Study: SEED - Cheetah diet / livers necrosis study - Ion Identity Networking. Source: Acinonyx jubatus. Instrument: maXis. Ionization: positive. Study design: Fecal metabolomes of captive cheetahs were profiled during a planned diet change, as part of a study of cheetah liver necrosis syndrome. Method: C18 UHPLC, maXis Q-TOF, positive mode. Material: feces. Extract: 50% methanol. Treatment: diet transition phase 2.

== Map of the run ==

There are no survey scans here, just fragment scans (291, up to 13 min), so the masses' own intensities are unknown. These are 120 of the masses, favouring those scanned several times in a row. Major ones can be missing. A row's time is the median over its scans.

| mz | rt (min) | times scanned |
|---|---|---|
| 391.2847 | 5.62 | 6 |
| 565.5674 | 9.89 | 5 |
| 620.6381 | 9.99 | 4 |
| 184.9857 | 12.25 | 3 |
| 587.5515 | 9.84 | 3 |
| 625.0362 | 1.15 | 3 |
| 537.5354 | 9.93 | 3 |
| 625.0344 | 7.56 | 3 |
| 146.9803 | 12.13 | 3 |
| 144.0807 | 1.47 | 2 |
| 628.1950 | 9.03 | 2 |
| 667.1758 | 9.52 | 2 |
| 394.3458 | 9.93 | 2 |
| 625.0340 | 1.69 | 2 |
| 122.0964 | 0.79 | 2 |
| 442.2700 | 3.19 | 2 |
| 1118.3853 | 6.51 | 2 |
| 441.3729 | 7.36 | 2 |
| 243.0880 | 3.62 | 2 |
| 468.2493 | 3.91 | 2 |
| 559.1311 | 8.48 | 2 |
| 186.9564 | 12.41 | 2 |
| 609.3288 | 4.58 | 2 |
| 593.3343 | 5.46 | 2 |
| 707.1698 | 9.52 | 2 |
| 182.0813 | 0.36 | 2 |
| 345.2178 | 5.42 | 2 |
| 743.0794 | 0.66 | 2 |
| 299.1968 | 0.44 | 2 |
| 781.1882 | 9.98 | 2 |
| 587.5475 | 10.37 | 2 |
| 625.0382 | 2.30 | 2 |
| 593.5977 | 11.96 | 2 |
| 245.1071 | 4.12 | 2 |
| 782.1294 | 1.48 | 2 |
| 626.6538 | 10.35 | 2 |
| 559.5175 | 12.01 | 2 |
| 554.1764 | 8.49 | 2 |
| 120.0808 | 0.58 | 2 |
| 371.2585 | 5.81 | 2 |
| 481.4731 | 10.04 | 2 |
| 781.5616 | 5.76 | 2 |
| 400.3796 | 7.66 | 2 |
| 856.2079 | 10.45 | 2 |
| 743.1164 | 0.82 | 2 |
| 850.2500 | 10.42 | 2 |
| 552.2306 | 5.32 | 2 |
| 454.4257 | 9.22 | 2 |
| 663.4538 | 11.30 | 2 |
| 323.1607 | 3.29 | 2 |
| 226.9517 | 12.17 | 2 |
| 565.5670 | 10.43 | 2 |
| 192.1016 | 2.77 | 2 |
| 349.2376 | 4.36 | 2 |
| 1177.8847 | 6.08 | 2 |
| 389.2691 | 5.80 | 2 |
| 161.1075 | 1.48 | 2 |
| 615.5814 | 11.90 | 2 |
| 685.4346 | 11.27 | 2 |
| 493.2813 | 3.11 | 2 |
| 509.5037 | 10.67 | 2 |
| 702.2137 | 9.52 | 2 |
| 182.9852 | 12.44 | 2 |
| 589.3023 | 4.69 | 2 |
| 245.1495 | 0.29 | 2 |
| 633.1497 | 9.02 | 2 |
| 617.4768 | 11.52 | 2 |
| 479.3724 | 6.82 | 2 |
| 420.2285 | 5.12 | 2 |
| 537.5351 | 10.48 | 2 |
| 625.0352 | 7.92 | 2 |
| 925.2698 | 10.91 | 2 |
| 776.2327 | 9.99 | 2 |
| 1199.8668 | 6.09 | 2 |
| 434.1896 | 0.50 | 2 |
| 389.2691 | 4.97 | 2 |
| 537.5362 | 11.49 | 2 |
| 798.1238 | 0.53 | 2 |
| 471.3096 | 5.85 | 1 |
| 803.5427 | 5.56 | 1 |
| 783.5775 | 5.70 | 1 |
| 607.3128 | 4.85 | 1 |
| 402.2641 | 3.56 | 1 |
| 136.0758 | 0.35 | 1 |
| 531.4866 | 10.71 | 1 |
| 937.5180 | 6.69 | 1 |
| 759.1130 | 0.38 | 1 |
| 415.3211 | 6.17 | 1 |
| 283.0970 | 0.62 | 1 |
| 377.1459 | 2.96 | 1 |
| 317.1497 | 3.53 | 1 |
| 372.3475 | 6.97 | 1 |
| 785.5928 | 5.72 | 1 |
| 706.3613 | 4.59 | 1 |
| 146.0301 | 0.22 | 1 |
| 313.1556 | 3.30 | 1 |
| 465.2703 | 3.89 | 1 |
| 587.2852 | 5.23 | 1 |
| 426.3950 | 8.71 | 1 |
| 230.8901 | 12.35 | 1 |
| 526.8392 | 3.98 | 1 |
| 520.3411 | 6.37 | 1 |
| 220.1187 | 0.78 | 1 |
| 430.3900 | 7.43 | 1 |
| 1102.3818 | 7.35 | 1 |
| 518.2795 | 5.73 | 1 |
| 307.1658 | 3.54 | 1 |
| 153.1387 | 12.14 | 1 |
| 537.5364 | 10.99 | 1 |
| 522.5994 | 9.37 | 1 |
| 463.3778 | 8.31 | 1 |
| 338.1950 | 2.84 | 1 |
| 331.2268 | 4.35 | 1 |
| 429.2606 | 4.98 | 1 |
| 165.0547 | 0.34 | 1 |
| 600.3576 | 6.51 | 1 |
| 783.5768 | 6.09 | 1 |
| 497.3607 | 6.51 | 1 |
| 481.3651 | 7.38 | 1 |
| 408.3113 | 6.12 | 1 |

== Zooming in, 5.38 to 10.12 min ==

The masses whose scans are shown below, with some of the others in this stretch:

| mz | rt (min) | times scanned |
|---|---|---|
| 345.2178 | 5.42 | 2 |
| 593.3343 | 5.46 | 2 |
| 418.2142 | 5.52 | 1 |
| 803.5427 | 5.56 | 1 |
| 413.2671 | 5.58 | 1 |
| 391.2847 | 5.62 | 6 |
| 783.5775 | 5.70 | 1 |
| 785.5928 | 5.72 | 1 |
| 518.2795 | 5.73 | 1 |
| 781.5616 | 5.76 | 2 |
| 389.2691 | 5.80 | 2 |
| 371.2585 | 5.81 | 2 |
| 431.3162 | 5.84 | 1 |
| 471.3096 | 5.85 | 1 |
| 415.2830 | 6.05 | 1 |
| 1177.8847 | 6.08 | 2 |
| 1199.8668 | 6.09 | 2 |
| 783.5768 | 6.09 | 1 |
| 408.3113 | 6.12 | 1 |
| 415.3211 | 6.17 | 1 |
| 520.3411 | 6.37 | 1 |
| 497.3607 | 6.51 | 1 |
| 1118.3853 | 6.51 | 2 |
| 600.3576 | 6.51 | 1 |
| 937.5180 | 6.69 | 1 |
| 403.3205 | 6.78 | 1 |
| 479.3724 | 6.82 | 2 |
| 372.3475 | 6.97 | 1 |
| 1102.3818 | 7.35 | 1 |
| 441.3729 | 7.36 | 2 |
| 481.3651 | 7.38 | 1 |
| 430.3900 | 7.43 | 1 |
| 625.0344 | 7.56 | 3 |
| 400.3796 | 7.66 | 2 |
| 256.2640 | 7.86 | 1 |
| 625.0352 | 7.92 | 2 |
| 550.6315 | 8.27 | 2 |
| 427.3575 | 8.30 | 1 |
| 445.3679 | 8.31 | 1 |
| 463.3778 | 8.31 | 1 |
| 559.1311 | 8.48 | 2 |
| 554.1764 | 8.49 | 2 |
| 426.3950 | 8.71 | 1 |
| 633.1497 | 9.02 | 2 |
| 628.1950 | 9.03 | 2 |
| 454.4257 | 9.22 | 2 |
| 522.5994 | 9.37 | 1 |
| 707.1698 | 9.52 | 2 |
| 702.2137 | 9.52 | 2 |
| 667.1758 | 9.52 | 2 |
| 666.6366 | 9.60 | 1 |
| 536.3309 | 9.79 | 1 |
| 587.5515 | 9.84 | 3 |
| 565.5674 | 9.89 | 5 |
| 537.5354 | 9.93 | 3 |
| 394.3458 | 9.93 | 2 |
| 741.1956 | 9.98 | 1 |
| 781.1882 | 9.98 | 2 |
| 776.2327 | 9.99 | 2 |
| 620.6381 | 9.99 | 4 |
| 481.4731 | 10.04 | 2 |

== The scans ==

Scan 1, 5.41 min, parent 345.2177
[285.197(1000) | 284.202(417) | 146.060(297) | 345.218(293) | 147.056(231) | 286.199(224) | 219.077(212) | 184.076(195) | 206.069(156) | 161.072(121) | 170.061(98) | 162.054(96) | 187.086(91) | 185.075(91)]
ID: Ion C20H29N2O3+, likely [M+H]+ of C20H28N2O3; structure open. Confidence 0.85.
Assigned peaks:
345.218 = C20H29N2O3+ precursor
285.197 = C18H25N2O+ (loss of C2H4O2)
284.202 = C19H26NO+ (loss of CH3NO2)
219.077 = C11H11N2O3+
206.069 = C10H10N2O3+•
187.086 = C11H11N2O+
184.076 = C12H10NO+
170.061 = C11H8NO+
162.054 = C9H8NO2+
161.072 = C9H9N2O+
147.056 = C8H7N2O+
146.060 = C9H8NO+

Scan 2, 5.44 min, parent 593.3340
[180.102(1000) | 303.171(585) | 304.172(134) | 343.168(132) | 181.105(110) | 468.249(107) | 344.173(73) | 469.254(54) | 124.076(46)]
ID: Tentatively Urobilinogen, CCC1=C(C)C(Cc2[nH]c(Cc3[nH]c(CC4NC(=O)C(C)=C4CC)c(C)c3CCC(=O)O)c(CCC(=O)O)c2C)NC1=O (C33H44N4O6, [M+H]+). Confidence 0.69.
Chance of each structure for C33H44N4O6 [M+H]+:
Urobilinogen, CCC1=C(C)C(Cc2[nH]c(Cc3[nH]c(CC4NC(=O)C(C)=C4CC)c(C)c3CCC(=O)O)c(CCC(=O)O)c2C)NC1=O: 0.69
CCC1=C(C)C(Cc2[nH]c(Cc3[nH]c(CC4NC(=O)C(CC)=C4C)c(C)c3CCC(=O)O)c(CCC(=O)O)c2C)NC1=O: 0.06
none of these: 0.25
Assigned peaks:
468.249 = C26H34N3O5+
343.168 = C22H21N3O+•
303.171 = C17H23N2O3+
180.102 = C10H14NO2+
124.076 = C7H10NO+

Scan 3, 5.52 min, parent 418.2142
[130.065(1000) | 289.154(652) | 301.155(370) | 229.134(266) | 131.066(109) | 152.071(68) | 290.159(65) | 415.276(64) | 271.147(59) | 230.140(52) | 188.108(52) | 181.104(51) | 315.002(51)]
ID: Ion C25H28N3O3+, likely [M+H]+ of C25H27N3O3; structure open. Confidence 0.88.
Assigned peaks:
301.155 = C17H21N2O3+
289.154 = C16H21N2O3+
229.134 = C14H17N2O+
152.071 = C8H10NO2+
130.065 = C9H8N+

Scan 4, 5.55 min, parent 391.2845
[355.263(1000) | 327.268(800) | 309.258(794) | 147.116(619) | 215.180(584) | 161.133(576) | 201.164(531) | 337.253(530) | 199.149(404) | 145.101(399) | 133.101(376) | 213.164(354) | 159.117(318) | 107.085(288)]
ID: Putatively 12-Ketolithocholic acid (C24H38O4, [M+H]+): C1(C(C)CCC(=O)O)CCC2C3CCC4CC(O)CCC4(C)C3CC(=O)C12C.
Assigned peaks:
355.263 = C24H35O2+ (loss of 2 H2O)
337.253 = C24H33O+ (loss of 3 H2O)
327.268 = C23H35O+ (loss of CH2O2 + H2O)
309.258 = C23H33+
215.180 = C16H23+
213.164 = C16H21+
201.164 = C15H21+
199.149 = C15H19+
161.133 = C12H17+
159.117 = C12H15+
147.116 = C11H15+
145.101 = C11H13+
133.101 = C10H13+
107.085 = C8H11+

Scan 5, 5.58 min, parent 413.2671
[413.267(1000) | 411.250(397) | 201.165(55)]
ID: Elutes with scan 4, and together they fit one molecule, C24H38O4, as [M+H]+ there and [M+Na]+ here. So this ion is probably C24H38NaO4+.

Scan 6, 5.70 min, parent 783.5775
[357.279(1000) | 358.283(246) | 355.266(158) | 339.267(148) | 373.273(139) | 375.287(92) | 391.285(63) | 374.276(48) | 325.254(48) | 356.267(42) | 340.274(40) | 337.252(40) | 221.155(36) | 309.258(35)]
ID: [M+H]+ of C48H78O8; a weak lead is CC(CCC(=O)O)C1CCC2C3C(O)CC4CC(OC(=O)CCC(C)C5CCC6C7C(O)CC8CC(O)CCC8(C)C7CC(O)C56C)CCC4(C)C3CCC12C or something close to it. Confidence 0.51.
Chance of each structure for C48H78O8 [M+H]+:
CC(CCC(=O)O)C1CCC2C3C(O)CC4CC(OC(=O)CCC(C)C5CCC6C7C(O)CC8CC(O)CCC8(C)C7CC(O)C56C)CCC4(C)C3CCC12C: 0.38
CC(CCC(=O)OC1CCC2(C)C(C1)CC(O)C1C2CC(O)C2(C)C(C(C)CCC(=O)O)CCC12)C1CCC2C3CCC4CC(O)CCC4(C)C3CC(O)C12C: 0.10
CC(CCC(=O)OC1CCC2(C)C(C1)CC(O)C1C2CC(O)C2(C)C(C(C)CCC(=O)O)CCC12)C1CCC2C3C(O)CC4CC(O)CCC4(C)C3CCC12C: 0.07
none of these: 0.45
Assigned peaks:
391.285 = C24H39O4+
357.279 = C24H37O2+

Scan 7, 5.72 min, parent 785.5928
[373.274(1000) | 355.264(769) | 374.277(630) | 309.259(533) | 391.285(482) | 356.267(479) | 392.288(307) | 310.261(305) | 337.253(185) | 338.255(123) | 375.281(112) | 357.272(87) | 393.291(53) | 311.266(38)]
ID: Ion formula probably C48H81O8+. Confidence 0.58.
Assigned peaks:
391.285 = C24H39O4+
373.274 = C24H37O3+
355.264 = C24H35O2+
337.253 = C24H33O+
309.259 = C23H33+

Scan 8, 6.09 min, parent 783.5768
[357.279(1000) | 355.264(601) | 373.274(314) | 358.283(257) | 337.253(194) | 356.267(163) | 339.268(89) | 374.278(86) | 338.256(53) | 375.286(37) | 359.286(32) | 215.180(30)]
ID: [M+H]+ of C48H78O8; a weak lead is CC(CCC(=O)O)C1CCC2C3C(O)CC4CC(OC(=O)CCC(C)C5CCC6C7C(O)CC8CC(O)CCC8(C)C7CC(O)C56C)CCC4(C)C3CCC12C or something close to it. Confidence 0.52.
Chance of each structure for C48H78O8 [M+H]+:
CC(CCC(=O)O)C1CCC2C3C(O)CC4CC(OC(=O)CCC(C)C5CCC6C7C(O)CC8CC(O)CCC8(C)C7CC(O)C56C)CCC4(C)C3CCC12C: 0.38
CC(CCC(=O)OC1CCC2(C)C(C1)CC(O)C1C2CC(O)C2(C)C(C(C)CCC(=O)O)CCC12)C1CCC2C3CCC4CC(O)CCC4(C)C3CC(O)C12C: 0.10
CC(CCC(=O)OC1CCC2(C)C(C1)CC(O)C1C2CC(O)C2(C)C(C(C)CCC(=O)O)CCC12)C1CCC2C3C(O)CC4CC(O)CCC4(C)C3CCC12C: 0.07
none of these: 0.45
Assigned peaks:
373.274 = C24H37O3+
357.279 = C24H37O2+
355.264 = C24H35O2+
339.268 = C24H35O+
337.253 = C24H33O+

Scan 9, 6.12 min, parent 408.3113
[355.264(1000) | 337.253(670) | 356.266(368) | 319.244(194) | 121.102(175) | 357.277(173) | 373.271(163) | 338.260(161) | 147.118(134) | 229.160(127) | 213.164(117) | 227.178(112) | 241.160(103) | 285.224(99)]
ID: [M+NH4]+ of C24H38O4; a weak lead is 7alpha-hydroxy-3-oxo-5beta-cholan-24-oate, CC(CCC(=O)O)C1CCC2C3C(O)CC4CC(=O)CCC4(C)C3CCC12C or something close to it. Confidence 0.66. Class: Steroids and steroid derivatives.
Chance of each structure for C24H38O4 [M+NH4]+:
7alpha-hydroxy-3-oxo-5beta-cholan-24-oate, CC(CCC(=O)O)C1CCC2C3C(O)CC4CC(=O)CCC4(C)C3CCC12C: 0.40
12alpha-hydroxy-3-oxo-5beta-cholan-24-oate, CC(CCC(=O)O)C1CCC2C3CCC4CC(=O)CCC4(C)C3CC(O)C12C: 0.24
3beta-Hydroxy-11-oxo-5beta-cholan-24-oic Acid, CC(CCC(=O)O)C1CCC2C3CCC4CC(O)CCC4(C)C3C(=O)CC12C: 0.06
CC(CCC(=O)O)C1CCC2C3CC(=O)C4CC(O)CCC4(C)C3CCC12C: 0.05
none of these: 0.25
Assigned peaks:
355.264 = C24H35O2+ (loss of 2 H2O + NH3)
338.260 = C24H34O+•
337.253 = C24H33O+
213.164 = C16H21+
147.118 = C11H15+
121.102 = C9H13+

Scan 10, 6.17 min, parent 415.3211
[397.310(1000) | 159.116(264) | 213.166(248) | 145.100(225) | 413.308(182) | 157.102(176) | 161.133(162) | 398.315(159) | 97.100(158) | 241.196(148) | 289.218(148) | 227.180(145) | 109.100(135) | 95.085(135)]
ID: Ion formula probably C27H43O3+. Another ion of the same compound would help confirm this. Confidence 0.86.
Assigned peaks:
397.310 = C27H41O2+ (loss of H2O)
241.196 = C18H25+
227.180 = C17H23+
161.133 = C12H17+
157.102 = C12H13+
109.100 = C8H13+

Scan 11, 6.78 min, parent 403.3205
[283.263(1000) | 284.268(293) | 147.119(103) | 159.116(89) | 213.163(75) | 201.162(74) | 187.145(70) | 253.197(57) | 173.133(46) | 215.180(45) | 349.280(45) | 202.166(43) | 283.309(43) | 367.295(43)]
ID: Ion formula probably C26H43O3+. This scan alone may not settle the call. Confidence 0.78.
Assigned peaks:
283.263 = C18H35O2+
215.180 = C16H23+
213.163 = C16H21+
173.133 = C13H17+
159.116 = C12H15+

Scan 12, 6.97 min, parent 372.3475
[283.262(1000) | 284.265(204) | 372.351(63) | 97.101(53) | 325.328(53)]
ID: Composition C22H46NO3+; not identified further.

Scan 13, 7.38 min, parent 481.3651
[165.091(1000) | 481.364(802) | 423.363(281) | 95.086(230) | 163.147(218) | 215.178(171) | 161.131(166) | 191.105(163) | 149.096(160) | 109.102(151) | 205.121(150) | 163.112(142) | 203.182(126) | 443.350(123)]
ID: Ion C30H50NaO3+, likely [M+Na]+ of C30H50O3; structure open. This scan alone may not settle the call. Confidence 0.81.
Assigned peaks:
481.364 = C30H50NaO3+ precursor
443.350 = C27H48NaO3+ (loss of C3H2)
423.363 = C30H47O+
191.105 = C10H16NaO2+
165.091 = C10H13O2+
163.147 = C12H19+
163.112 = C11H15O+
149.096 = C10H13O+
95.086 = C7H11+

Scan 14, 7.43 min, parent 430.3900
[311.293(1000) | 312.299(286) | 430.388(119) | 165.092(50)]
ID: Composition C25H52NO4+; not identified further. This scan alone may not settle the call.

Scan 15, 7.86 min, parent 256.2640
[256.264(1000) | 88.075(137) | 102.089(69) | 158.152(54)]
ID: Ion C16H34NO+, likely [M+H]+ of C16H33NO; structure open. Confidence 0.86.
Assigned peaks:
256.264 = C16H34NO+ precursor
88.075 = C4H10NO+

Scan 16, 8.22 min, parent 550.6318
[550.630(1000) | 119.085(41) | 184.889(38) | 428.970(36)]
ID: Reads as inorganic or metal-containing ion. This scan alone may not settle the call. Confidence 0.78.

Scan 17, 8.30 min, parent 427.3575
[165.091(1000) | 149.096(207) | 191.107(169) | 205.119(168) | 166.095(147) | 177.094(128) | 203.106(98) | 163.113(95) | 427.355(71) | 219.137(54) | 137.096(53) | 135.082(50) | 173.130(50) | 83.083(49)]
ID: Ion C29H47O2+, likely [M+H]+ of C29H46O2; structure open. Confidence 0.70. Class: Prenol lipids. This scan alone may not settle the call.
Assigned peaks:
427.355 = C29H47O2+ precursor
203.106 = C13H15O2+
191.107 = C12H15O2+
165.091 = C10H13O2+
149.096 = C10H13O+
137.096 = C9H13O+

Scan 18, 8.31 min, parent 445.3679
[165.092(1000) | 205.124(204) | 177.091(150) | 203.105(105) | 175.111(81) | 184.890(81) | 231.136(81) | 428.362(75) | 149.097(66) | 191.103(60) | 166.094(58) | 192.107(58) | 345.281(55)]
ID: Composition C29H49O3+; not identified further. Confidence 0.98. Class: Prenol lipids. This scan alone may not settle the call.
Assigned peaks:
177.091 = C11H13O2+
175.111 = C12H15O+
165.092 = C10H13O2+
149.097 = C10H13O+

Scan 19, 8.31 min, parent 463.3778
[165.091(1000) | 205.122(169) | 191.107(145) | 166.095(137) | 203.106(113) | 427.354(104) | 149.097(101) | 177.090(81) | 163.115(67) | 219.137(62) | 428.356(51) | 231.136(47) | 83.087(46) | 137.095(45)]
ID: Ion formula probably C29H51O4+. Another ion of the same compound would help confirm this. Confidence 0.82.
Assigned peaks:
205.122 = C13H17O2+
203.106 = C13H15O2+
191.107 = C12H15O2+
165.091 = C10H13O2+
149.097 = C10H13O+
137.095 = C9H13O+

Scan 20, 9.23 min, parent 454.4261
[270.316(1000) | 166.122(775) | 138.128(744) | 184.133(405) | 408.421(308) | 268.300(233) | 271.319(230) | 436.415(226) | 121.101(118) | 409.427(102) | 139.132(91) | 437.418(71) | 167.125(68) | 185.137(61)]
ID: [M+H]+ of C28H55NO3; a weak lead is 10-(octadecylamino)-10-oxodecanoic acid, CCCCCCCCCCCCCCCCCCNC(=O)CCCCCCCCC(=O)O or something close to it. Confidence 0.69. Class: Fatty Acyls.
Assigned peaks:
436.415 = C28H54NO2+ (loss of H2O)
408.421 = C27H54NO+ (loss of CH2O2)
270.316 = C18H40N+
268.300 = C18H38N+
184.133 = C10H18NO2+
166.122 = C10H16NO+
138.128 = C9H16N+
121.101 = C9H13+

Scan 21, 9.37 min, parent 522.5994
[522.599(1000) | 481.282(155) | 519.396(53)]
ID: Ion formula probably C36H76N+. This scan alone may not settle the call.

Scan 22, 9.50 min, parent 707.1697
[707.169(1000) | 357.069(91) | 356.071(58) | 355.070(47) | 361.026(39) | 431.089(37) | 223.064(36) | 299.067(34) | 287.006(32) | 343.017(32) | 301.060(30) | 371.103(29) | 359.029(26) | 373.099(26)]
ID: No annotation.

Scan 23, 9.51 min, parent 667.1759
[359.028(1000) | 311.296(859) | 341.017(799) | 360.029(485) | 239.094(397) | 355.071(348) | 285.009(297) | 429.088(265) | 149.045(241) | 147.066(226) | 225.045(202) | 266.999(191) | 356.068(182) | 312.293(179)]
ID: Reads as siloxane background ion. Confidence 0.95.

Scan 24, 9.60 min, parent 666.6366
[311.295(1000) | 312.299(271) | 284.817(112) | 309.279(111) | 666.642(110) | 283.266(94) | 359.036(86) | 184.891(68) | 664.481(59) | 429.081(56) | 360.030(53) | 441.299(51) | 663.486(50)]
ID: Reads as siloxane background ion. This scan alone may not settle the call. Confidence 0.93.

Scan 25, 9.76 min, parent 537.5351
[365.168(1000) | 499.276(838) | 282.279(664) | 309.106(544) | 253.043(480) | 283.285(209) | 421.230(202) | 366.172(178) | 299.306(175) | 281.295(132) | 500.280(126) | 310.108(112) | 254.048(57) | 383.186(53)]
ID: Composition C34H69N2O2+; not identified further. Some main peaks are unassigned, so the spectrum may be mixed.

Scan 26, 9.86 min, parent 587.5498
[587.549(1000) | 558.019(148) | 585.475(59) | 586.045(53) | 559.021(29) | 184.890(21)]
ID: Composition C36H72N2NaO2+; not identified further. Another ion of the same compound would help confirm this.

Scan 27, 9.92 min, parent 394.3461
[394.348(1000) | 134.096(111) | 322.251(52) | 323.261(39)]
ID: Likely DODPA, CC(C)(C)CC(C)(C)c1ccc(Nc2ccc(C(C)(C)CC(C)(C)C)cc2)cc1 (C28H43N, [M+H]+). Confidence 0.70. Class: Benzene and substituted derivatives.
Chance of each structure for C28H43N [M+H]+:
DODPA, CC(C)(C)CC(C)(C)c1ccc(Nc2ccc(C(C)(C)CC(C)(C)C)cc2)cc1: 0.70
CCCCCC(C)(C)c1ccc(Nc2ccc(C(C)(C)CCCCC)cc2)cc1: 0.12
CCC(C)(C)C(C)(C)c1ccc(Nc2ccc(C(C)(C)C(C)(C)CC)cc2)cc1: 0.04
none of these: 0.14
Assigned peaks:
394.348 = C28H44N+ precursor
323.261 = C23H33N+•
134.096 = C9H12N+

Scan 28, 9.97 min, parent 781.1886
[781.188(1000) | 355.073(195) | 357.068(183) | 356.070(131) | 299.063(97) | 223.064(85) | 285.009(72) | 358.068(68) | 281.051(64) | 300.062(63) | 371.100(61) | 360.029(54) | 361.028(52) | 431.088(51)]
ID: No annotation.

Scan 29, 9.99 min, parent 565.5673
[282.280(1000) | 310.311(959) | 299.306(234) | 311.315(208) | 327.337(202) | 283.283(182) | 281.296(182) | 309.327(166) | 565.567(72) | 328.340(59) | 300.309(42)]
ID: Likely N-[2-(hexadecanoylamino)ethyl]octadecanamide, CCCCCCCCCCCCCCCCCC(=O)NCCNC(=O)CCCCCCCCCCCCCCC or a close isomer (C36H72N2O2, [M+H]+). Confidence 0.73. Class: Fatty Acyls.
Assigned peaks:
565.567 = C36H73N2O2+ precursor
327.337 = C20H43N2O+
310.311 = C20H40NO+
309.327 = C20H41N2+
299.306 = C18H39N2O+
282.280 = C18H36NO+
281.296 = C18H37N2+

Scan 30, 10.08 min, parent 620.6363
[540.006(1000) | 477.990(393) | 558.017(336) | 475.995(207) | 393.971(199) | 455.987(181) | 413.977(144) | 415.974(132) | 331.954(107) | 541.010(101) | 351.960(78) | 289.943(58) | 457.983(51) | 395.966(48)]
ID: Reads as inorganic or metal-containing ion. This scan alone may not settle the call. Confidence 0.78.

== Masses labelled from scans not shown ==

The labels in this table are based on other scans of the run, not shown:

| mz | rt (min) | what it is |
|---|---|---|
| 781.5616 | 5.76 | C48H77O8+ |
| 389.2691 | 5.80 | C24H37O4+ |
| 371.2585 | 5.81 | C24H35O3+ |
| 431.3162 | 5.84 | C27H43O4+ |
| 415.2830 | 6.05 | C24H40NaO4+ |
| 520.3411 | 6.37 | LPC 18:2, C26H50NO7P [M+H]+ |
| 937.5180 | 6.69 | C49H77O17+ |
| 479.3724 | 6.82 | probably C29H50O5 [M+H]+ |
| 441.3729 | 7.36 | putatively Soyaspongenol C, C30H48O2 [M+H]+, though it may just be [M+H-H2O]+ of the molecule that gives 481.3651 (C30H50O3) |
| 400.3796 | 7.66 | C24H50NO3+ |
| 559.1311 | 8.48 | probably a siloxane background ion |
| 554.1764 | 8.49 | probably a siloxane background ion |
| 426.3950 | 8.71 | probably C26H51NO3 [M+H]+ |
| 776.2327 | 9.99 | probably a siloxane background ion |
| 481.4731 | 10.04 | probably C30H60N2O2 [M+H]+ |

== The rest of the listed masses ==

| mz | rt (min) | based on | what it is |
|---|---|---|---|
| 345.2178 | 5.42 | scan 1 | probably C20H28N2O3 [M+H]+ |
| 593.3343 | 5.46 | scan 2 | tentatively Urobilinogen, C33H44N4O6 [M+H]+ |
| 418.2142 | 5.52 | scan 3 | probably C25H27N3O3 [M+H]+ |
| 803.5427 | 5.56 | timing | probably [2M+Na]+ of the molecule that gives 391.2847 (putatively 12-Ketolithocholic acid) |
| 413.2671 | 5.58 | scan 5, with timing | probably [M+Na]+ of the molecule that gives 391.2847 (putatively 12-Ketolithocholic acid) |
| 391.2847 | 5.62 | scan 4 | putatively 12-Ketolithocholic acid, C24H38O4 [M+H]+ |
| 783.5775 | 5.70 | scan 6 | tentatively CC(CCC(=O)O)C1CCC2C3C(O)CC4CC(OC(=O)CCC(C)C5CCC6C7C(O)CC8CC(O)CCC8(C)C7CC(O)C56C)CCC4(C)C3CCC12C or an isomer, C48H78O8 [M+H]+ |
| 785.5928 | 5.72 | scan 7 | tentatively C48H81O8+ |
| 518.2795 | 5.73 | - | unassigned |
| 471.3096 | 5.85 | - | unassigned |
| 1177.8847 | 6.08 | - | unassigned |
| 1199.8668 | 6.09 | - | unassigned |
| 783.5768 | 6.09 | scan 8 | tentatively CC(CCC(=O)O)C1CCC2C3C(O)CC4CC(OC(=O)CCC(C)C5CCC6C7C(O)CC8CC(O)CCC8(C)C7CC(O)C56C)CCC4(C)C3CCC12C or an isomer, C48H78O8 [M+H]+ |
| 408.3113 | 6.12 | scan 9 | tentatively 7alpha-hydroxy-3-oxo-5beta-cholan-24-oate or an isomer, C24H38O4 [M+NH4]+ |
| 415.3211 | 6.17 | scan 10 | tentatively C27H43O3+ |
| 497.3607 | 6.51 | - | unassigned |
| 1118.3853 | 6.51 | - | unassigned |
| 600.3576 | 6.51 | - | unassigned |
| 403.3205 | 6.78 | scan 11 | tentatively C26H43O3+ |
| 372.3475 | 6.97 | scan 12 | probably C22H46NO3+ |
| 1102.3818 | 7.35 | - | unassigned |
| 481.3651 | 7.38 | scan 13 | probably C30H50O3 [M+Na]+ |
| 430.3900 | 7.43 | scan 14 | probably C25H52NO4+ |
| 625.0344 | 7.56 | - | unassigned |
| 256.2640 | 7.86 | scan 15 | probably C16H33NO [M+H]+ |
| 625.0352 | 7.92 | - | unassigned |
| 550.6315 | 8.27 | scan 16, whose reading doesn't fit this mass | unassigned |
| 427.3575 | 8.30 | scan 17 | probably C29H46O2 [M+H]+ |
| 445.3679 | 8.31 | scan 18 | probably C29H49O3+ |
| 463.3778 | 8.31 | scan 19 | tentatively C29H51O4+ |
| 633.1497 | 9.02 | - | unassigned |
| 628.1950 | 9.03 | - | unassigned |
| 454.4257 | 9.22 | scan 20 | tentatively 10-(octadecylamino)-10-oxodecanoic acid or an isomer, C28H55NO3 [M+H]+, usually a lab contaminant |
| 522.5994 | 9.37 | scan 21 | tentatively C36H76N+ |
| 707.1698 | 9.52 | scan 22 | unassigned |
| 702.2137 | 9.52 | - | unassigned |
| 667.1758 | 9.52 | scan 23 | probably a siloxane background ion |
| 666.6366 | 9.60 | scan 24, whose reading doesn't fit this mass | unassigned |
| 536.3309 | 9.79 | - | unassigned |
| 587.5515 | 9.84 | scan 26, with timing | probably [M+Na]+ of the molecule that gives 565.5674 (likely N-[2-(hexadecanoylamino)ethyl]octadecanamide or an isomer), usually a lab contaminant |
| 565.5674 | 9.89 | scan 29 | likely N-[2-(hexadecanoylamino)ethyl]octadecanamide or an isomer, C36H72N2O2 [M+H]+, usually a lab contaminant |
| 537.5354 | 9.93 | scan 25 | probably C34H69N2O2+ (the spectrum may be mixed) |
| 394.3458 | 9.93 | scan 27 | likely DODPA, C28H43N [M+H]+, usually a lab contaminant |
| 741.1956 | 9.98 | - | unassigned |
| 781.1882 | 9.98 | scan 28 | unassigned |
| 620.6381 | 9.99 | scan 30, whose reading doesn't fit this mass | unassigned |

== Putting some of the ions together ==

- At 5.62 min, 3 masses probably come from one molecule, putatively 12-Ketolithocholic acid (C24H38O4): 391.2847 [M+H]+, 413.2671 [M+Na]+ and 803.5427 [2M+Na]+.
- At 9.89 min, 2 masses probably come from one molecule, likely N-[2-(hexadecanoylamino)ethyl]octadecanamide or an isomer (C36H72N2O2), usually a lab contaminant: 565.5674 [M+H]+ and 587.5515 [M+Na]+.